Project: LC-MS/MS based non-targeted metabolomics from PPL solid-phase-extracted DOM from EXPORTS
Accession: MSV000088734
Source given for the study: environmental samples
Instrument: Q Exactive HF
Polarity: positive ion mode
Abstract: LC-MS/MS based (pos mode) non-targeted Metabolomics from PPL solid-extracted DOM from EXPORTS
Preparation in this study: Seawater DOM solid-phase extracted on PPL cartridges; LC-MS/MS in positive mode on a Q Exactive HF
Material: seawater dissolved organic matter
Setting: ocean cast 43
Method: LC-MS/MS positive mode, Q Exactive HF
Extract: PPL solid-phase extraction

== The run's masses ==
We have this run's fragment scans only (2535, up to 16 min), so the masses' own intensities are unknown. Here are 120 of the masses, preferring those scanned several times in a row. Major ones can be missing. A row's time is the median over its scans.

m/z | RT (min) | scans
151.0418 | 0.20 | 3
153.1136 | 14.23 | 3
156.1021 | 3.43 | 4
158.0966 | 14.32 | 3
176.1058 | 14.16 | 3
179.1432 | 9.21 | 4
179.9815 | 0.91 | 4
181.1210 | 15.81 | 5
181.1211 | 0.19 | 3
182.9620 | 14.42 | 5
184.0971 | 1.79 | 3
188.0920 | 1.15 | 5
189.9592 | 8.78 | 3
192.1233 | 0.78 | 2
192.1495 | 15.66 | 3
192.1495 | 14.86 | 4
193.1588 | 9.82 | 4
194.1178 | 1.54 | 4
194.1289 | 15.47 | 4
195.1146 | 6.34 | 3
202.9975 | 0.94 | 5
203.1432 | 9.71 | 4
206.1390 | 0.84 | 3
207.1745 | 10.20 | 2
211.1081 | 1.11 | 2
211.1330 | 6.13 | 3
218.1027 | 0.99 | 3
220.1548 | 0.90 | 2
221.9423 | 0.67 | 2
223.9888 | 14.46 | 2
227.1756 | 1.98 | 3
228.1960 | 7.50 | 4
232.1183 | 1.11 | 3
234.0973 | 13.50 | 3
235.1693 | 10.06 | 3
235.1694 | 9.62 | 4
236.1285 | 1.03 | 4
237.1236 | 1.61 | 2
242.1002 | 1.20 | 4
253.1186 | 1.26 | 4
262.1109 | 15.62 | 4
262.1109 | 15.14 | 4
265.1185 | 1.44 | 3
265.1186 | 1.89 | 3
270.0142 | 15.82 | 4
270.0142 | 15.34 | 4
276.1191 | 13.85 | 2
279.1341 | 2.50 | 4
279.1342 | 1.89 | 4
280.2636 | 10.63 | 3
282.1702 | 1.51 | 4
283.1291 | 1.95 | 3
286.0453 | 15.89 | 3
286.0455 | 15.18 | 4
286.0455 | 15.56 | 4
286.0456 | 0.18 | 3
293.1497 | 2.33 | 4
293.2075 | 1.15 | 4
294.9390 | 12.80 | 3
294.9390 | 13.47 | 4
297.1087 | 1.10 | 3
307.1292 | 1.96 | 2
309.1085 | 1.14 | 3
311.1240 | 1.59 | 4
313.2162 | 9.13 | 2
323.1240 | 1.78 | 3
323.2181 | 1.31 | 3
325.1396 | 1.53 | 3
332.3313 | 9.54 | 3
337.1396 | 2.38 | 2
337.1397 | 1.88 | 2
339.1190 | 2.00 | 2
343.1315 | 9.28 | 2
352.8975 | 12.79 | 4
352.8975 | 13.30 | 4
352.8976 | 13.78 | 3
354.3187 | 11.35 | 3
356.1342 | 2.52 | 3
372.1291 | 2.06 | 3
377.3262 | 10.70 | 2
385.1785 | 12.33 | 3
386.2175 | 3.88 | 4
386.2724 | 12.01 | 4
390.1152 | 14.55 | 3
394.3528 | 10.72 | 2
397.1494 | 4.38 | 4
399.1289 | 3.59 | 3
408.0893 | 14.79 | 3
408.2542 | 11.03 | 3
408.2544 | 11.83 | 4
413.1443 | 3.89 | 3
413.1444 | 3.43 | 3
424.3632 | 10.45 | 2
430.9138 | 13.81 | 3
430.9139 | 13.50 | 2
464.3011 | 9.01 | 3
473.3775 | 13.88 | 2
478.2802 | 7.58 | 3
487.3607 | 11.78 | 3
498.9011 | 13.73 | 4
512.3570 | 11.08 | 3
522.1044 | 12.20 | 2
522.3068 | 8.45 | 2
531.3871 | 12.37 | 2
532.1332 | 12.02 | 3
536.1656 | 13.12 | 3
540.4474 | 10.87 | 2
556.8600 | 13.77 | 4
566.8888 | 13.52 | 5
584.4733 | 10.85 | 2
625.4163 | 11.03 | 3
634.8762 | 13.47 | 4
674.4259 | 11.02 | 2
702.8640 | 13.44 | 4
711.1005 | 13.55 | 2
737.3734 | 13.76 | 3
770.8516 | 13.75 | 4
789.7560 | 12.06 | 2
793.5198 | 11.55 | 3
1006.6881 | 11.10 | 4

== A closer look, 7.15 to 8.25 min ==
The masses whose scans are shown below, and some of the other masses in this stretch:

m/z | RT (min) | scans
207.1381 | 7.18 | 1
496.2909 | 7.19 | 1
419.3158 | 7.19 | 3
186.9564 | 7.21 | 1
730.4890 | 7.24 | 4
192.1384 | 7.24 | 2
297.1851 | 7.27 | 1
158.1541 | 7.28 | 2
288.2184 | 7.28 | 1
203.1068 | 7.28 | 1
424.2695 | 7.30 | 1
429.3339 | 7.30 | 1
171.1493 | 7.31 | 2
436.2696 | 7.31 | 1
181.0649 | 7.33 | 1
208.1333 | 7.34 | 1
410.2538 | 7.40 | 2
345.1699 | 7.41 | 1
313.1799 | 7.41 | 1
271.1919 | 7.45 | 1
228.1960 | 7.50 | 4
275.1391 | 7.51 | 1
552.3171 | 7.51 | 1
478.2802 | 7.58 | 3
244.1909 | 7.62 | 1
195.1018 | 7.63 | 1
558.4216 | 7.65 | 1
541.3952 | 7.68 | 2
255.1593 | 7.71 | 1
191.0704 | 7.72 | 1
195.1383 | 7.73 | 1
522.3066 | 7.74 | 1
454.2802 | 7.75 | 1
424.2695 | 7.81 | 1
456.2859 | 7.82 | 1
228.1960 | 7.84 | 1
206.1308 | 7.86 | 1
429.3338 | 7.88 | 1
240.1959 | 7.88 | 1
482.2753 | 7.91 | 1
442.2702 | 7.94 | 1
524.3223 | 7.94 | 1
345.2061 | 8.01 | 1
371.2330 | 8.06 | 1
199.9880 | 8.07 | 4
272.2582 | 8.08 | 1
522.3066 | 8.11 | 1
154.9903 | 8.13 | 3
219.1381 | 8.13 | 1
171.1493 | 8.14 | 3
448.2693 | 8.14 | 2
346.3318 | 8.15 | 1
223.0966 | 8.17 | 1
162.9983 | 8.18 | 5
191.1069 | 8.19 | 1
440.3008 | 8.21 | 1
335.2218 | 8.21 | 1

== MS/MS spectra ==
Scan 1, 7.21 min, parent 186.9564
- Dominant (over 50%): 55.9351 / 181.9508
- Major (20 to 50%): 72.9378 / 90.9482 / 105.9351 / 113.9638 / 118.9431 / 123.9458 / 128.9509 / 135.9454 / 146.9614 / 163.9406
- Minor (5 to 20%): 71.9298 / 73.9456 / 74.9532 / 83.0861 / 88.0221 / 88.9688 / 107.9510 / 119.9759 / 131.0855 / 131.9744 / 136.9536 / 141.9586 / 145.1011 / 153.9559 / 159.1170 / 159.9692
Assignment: Likely inorganic or metal-containing ion. Confidence 0.80.

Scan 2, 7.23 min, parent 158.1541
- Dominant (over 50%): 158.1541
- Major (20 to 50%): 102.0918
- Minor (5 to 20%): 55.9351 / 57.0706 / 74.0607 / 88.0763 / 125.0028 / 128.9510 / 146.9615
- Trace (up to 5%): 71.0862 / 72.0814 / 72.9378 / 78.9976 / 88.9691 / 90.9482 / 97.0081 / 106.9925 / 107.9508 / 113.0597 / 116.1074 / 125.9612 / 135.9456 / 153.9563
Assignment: Likely formula C9H19NO ([M+H]+, ion C9H20NO+). Confidence 0.86.
Peaks: 57.0706 = C4H9+; 71.0862 = C5H11+ (loss of C4H9NO); 72.0814 = C4H10N+ (loss of C5H10O); 74.0607 = C3H8NO+ (loss of C6H12); 88.0763 = C4H10NO+ (loss of C5H10); 102.0918 = C5H12NO+ (loss of C4H8); 116.1074 = C6H14NO+ (loss of C3H6); 158.1541 = C9H20NO+ precursor
Candidates for C9H19NO [M+H]+, with the chance of each: 3-methyl-N-(2-methylpropyl)butanamide, CC(C)CNC(=O)CC(C)C: 6%; N-(2-methylpropyl)pentanamide, CCCCC(=O)NCC(C)C: 6%; N,N-dibutylformamide, CCCCN(C=O)CCCC: 5%; something else: 83%

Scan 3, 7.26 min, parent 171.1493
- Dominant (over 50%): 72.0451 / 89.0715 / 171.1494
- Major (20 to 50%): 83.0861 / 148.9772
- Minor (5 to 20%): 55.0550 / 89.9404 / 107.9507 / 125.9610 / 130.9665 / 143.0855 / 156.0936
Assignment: Tentatively 3-Cyclohexyl-1,1-dimethylurea, CN(C)C(=O)NC1CCCCC1 (C9H18N2O, [M+H]+). Confidence 0.55.
Peaks: 55.0550 = C4H7+; 72.0451 = C3H6NO+ (loss of C6H13N); 83.0861 = C6H11+ (loss of C3H8N2O); 89.0715 = C3H9N2O+ (loss of C6H10); 171.1494 = C9H19N2O+ precursor
Candidates for C9H18N2O [M+H]+, with the chance of each: 3-Cyclohexyl-1,1-dimethylurea, CN(C)C(=O)NC1CCCCC1: 55%; something else: 45%

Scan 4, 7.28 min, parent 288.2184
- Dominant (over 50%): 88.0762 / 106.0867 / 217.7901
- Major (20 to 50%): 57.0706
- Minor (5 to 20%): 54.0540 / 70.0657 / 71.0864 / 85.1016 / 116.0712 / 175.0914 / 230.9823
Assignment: Fragments with one fitting formula: 116.0712 C5H10NO2+, 106.0867 C4H12NO2+, 88.0762 C4H10NO+, 85.1016 C6H13+, 70.0657 C4H8N+. No formula scored well. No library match.

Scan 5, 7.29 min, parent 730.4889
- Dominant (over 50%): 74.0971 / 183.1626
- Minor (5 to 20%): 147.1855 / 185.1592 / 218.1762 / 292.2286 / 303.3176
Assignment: Tentative formulas, best first: C42H68NO9+ 0.60. If right, neutral C42H67NO9, [M+H]+. Under C42H68NO9+: assigned ions: 292.2286 C18H30NO2+, 218.1762 C11H24NO3+, 74.0971 C4H12N+. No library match.

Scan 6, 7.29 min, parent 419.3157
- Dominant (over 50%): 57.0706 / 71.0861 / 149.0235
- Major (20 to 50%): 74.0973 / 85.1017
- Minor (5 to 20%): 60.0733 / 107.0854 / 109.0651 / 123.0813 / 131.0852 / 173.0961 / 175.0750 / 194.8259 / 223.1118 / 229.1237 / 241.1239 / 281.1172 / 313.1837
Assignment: Likely formula C26H42O4 ([M+H]+, ion C26H43O4+). Confidence 0.94. Likely class: Benzene and substituted derivatives.
Peaks: 57.0706 = C4H9+; 71.0861 = C5H11+; 85.1017 = C6H13+; 107.0854 = C8H11+; 109.0651 = C7H9O+; 123.0813 = C8H11O+; 131.0852 = C10H11+; 149.0235 = C8H5O3+; 173.0961 = C12H13O+; 175.0750 = C11H11O2+; 223.1118 = C16H15O+; 229.1237 = C15H17O2+

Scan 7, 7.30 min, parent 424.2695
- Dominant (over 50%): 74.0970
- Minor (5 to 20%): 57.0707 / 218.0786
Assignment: Ion formula probably C23H38NO6+. Confidence 0.52.
Peaks: 57.0707 = C4H9+; 74.0970 = C4H12N+

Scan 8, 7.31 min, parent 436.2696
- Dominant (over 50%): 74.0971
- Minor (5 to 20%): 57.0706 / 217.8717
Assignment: Ion formula probably C24H38NO6+. Confidence 0.73.
Peaks: 57.0706 = C4H9+; 74.0971 = C4H12N+

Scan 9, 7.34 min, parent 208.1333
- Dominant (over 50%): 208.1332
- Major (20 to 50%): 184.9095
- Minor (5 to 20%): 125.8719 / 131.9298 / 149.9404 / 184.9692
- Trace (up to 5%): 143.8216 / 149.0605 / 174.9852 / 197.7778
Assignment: Likely inorganic or metal-containing ion. Confidence 0.80.

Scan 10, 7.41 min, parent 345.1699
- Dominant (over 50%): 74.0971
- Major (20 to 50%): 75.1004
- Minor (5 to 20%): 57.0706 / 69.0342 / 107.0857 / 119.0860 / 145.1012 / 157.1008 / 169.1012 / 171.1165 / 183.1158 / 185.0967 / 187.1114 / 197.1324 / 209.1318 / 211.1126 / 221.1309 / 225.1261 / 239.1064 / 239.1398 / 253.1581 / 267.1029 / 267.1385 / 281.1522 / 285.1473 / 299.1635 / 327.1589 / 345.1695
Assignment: Ion formula C20H25O5+; adduct and structure open. Much of the strong signal is not assigned to this ion.

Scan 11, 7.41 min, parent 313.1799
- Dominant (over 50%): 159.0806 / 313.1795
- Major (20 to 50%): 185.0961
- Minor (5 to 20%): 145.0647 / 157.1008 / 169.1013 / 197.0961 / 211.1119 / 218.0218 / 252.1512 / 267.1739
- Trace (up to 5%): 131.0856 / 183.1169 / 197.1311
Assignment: Likely formula C20H24O3 ([M+H]+, ion C20H25O3+). Confidence 0.81. Likely class: Prenol lipids.
Peaks: 131.0856 = C10H11+; 145.0647 = C10H9O+; 157.1008 = C12H13+; 159.0806 = C11H11O+; 169.1013 = C13H13+; 183.1169 = C14H15+; 185.0961 = C13H13O+; 197.0961 = C14H13O+; 211.1119 = C15H15O+; 313.1795 = C20H25O3+ precursor
Candidates, with the chance of each: C=C(C)c1ccc2c(c1)C(=O)CC1C(C)(C(=O)O)CCCC21C as [M+H]+ (in silico): 9%; 15-Hydroxy-7-oxodehydroabietic acid, CC(C)(O)c1ccc2c(c1)C(=O)CC1C(C)(C(=O)O)CCCC21C as [M+H-H2O]+: 8%; something else: 83%

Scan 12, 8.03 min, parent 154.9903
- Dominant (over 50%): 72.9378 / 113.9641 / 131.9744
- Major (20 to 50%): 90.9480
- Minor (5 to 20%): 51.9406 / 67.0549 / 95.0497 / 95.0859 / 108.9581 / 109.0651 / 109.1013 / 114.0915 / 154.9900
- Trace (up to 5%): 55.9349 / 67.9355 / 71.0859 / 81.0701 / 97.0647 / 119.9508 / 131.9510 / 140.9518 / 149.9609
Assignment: Likely inorganic or metal-containing ion. Confidence 0.80.

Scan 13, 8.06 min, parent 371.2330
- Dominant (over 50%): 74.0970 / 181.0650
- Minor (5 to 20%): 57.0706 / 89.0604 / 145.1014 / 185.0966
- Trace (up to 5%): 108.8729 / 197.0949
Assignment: Ion formula probably C22H31N2O3+. Confidence 0.76.
Peaks: 57.0706 = C4H9+; 74.0970 = C4H12N+; 145.1014 = C11H13+; 181.0650 = C13H9O+; 185.0966 = C13H13O+

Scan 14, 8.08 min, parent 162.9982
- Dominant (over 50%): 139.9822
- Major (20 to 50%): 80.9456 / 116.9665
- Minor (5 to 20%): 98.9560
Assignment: Likely inorganic or metal-containing ion. Confidence 0.80.

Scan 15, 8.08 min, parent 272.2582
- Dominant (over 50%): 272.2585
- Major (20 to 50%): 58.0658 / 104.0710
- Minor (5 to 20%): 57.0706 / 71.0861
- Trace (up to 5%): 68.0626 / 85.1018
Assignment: [M+H]+ of C16H33NO2; probably 2-(Dodecyldimethylammonio)acetate, CCCCCCCCCCCC[N+](C)(C)CC(=O)[O-] or a near isomer. Confidence 0.82.
Peaks: 57.0706 = C4H9+; 58.0658 = C3H8N+; 71.0861 = C5H11+; 85.1018 = C6H13+; 104.0710 = C4H10NO2+; 272.2585 = C16H34NO2+ precursor

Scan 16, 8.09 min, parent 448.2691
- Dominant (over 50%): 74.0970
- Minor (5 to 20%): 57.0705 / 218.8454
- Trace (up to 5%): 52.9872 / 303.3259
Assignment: Fragments with one fitting formula: 74.0970 C4H12N+, 57.0705 C4H9+. Tentative formulas, best first: C25H38NO6+ 0.37. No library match.

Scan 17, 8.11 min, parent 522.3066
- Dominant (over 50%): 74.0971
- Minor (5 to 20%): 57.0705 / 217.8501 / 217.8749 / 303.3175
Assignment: Fragments with one fitting formula: 74.0971 C4H12N+, 57.0705 C4H9+. No formula scored well. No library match.

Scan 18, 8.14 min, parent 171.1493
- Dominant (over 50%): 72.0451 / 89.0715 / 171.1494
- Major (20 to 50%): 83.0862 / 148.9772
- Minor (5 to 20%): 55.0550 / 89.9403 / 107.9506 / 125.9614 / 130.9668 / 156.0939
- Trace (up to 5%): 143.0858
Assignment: Likely formula C9H18N2O ([M+H]+, ion C9H19N2O+). Confidence 0.88.
Peaks: 55.0550 = C4H7+; 72.0451 = C3H6NO+ (loss of C6H13N); 83.0862 = C6H11+ (loss of C3H8N2O); 89.0715 = C3H9N2O+ (loss of C6H10); 171.1494 = C9H19N2O+ precursor
Candidates for C9H18N2O [M+H]+, with the chance of each: 3-Cyclohexyl-1,1-dimethylurea, CN(C)C(=O)NC1CCCCC1: 49%; something else: 51%

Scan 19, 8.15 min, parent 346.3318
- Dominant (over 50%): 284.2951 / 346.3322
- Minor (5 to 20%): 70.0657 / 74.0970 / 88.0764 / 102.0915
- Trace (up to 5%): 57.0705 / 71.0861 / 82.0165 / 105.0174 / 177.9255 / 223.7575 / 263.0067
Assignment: Ion formula C20H44NO3+; adduct and structure open. Confidence 1.00.
Peaks: 57.0705 = C4H9+; 70.0657 = C4H8N+; 71.0861 = C5H11+; 74.0970 = C4H12N+; 88.0764 = C4H10NO+; 102.0915 = C5H12NO+; 284.2951 = C18H38NO+ (loss of C2H6O2); 346.3322 = C20H44NO3+ precursor

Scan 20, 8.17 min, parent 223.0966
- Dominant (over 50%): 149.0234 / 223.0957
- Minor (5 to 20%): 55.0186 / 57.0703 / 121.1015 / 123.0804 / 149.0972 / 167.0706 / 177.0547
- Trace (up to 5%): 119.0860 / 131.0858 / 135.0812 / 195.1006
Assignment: Losses from the precursor: C2H6O to 177.0547. Tentative formulas, best first: C12H15O4+ 0.89. If right, neutral C12H14O4, [M+H]+. Under C12H15O4+: assigned ions: 177.0547 C10H9O3+, 167.0706 C9H11O3+, 149.0972 C10H13O+, 149.0234 C8H5O3+, 135.0812 C9H11O+, 131.0858 C10H11+, 123.0804 C8H11O+, 121.1015 C9H13+, 119.0860 C9H11+, 57.0703 C4H9+, 55.0186 C3H3O+. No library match.

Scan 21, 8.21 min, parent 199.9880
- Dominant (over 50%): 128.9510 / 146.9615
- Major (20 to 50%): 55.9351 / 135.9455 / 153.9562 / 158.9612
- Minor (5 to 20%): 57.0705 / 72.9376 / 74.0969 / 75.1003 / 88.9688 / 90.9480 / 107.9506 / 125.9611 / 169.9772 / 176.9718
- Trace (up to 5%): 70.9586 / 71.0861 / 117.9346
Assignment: Likely inorganic or metal-containing ion. Confidence 0.80.

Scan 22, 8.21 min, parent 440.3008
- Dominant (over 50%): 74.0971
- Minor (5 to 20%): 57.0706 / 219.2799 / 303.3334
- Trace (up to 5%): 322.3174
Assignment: Ion formula C24H42NO6+; adduct and structure open. Confidence 0.95.
Peaks: 57.0706 = C4H9+; 74.0971 = C4H12N+

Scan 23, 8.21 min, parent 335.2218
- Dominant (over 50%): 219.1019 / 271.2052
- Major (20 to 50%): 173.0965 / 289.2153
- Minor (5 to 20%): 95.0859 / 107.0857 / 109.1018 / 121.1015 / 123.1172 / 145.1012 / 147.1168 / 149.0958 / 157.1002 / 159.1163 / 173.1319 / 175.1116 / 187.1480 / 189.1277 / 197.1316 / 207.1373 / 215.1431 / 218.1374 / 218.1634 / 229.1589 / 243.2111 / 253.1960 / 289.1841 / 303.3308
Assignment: Likely formula C20H30O4 ([M+H]+, ion C20H31O4+). Confidence 0.85.
Peaks: 95.0859 = C7H11+; 107.0857 = C8H11+; 109.1018 = C8H13+; 121.1015 = C9H13+; 123.1172 = C9H15+; 145.1012 = C11H13+; 147.1168 = C11H15+; 149.0958 = C10H13O+; 173.0965 = C12H13O+; 175.1116 = C12H15O+; 187.1480 = C14H19+; 189.1277 = C13H17O+; 215.1431 = C15H19O+; 219.1019 = C13H15O3+; 229.1589 = C16H21O+; 243.2111 = C18H27+ (loss of C2H4O4); 253.1960 = C19H25+

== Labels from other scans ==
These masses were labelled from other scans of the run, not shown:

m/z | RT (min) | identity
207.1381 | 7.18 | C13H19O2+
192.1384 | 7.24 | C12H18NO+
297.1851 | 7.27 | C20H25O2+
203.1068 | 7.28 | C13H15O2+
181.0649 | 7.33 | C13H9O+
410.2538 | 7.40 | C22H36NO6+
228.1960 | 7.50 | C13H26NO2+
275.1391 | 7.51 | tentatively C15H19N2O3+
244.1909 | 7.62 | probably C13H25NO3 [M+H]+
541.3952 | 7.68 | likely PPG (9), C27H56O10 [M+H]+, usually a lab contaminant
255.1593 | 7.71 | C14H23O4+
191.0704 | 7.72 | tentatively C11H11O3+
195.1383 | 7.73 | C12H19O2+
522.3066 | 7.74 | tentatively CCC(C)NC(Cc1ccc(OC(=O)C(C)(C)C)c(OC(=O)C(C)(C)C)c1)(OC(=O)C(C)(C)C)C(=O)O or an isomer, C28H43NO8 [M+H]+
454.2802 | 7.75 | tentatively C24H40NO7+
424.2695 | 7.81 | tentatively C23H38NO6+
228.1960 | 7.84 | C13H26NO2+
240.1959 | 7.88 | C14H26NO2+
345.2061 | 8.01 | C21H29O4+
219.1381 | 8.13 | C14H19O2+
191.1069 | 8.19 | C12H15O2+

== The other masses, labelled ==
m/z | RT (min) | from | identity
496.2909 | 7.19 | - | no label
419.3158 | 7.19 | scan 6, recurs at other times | probably C26H42O4 [M+H]+ (perhaps background, or a peak's tail)
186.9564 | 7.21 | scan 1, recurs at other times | probably an inorganic or metal-containing ion (perhaps background, or a peak's tail)
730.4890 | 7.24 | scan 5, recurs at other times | no label (perhaps background, or a peak's tail)
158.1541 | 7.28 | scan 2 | probably C9H19NO [M+H]+
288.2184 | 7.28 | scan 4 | no label
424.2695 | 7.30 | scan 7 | tentatively C23H38NO6+
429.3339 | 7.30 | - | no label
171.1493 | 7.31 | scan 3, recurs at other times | tentatively 3-Cyclohexyl-1,1-dimethylurea, C9H18N2O [M+H]+ (perhaps background, or a peak's tail)
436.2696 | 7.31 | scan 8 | tentatively C24H38NO6+
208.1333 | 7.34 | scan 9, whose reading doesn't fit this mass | no label
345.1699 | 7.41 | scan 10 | probably C20H25O5+ (the spectrum may be mixed)
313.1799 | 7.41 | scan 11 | probably C20H24O3 [M+H]+
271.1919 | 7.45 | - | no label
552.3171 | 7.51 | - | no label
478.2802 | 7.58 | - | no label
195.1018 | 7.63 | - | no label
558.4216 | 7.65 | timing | probably [M+NH4]+ of the molecule that gives 541.3952 (likely PPG (9)), usually a lab contaminant
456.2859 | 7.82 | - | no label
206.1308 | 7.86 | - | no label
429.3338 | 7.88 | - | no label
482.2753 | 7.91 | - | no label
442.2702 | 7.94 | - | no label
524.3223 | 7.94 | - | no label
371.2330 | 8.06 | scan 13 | tentatively C22H31N2O3+
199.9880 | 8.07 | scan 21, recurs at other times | probably an inorganic or metal-containing ion (perhaps background, or a peak's tail)
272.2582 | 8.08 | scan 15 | likely 2-(Dodecyldimethylammonio)acetate or an isomer, C16H33NO2 [M+H]+, usually a lab contaminant
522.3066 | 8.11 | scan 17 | no label
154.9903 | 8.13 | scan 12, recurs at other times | probably an inorganic or metal-containing ion (perhaps background, or a peak's tail)
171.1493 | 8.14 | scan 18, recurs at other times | probably C9H18N2O [M+H]+ (perhaps background, or a peak's tail)
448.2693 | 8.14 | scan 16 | no label
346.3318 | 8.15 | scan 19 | C20H44NO3+
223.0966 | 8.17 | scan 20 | no label
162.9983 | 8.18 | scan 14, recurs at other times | probably an inorganic or metal-containing ion (perhaps background, or a peak's tail)
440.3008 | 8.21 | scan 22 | C24H42NO6+
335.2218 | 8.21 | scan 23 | probably C20H30O4 [M+H]+

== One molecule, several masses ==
- At 7.68 min, 2 masses probably come from one molecule, likely PPG (9) (C27H56O10), usually a lab contaminant: 541.3952 [M+H]+ and 558.4216 [M+NH4]+.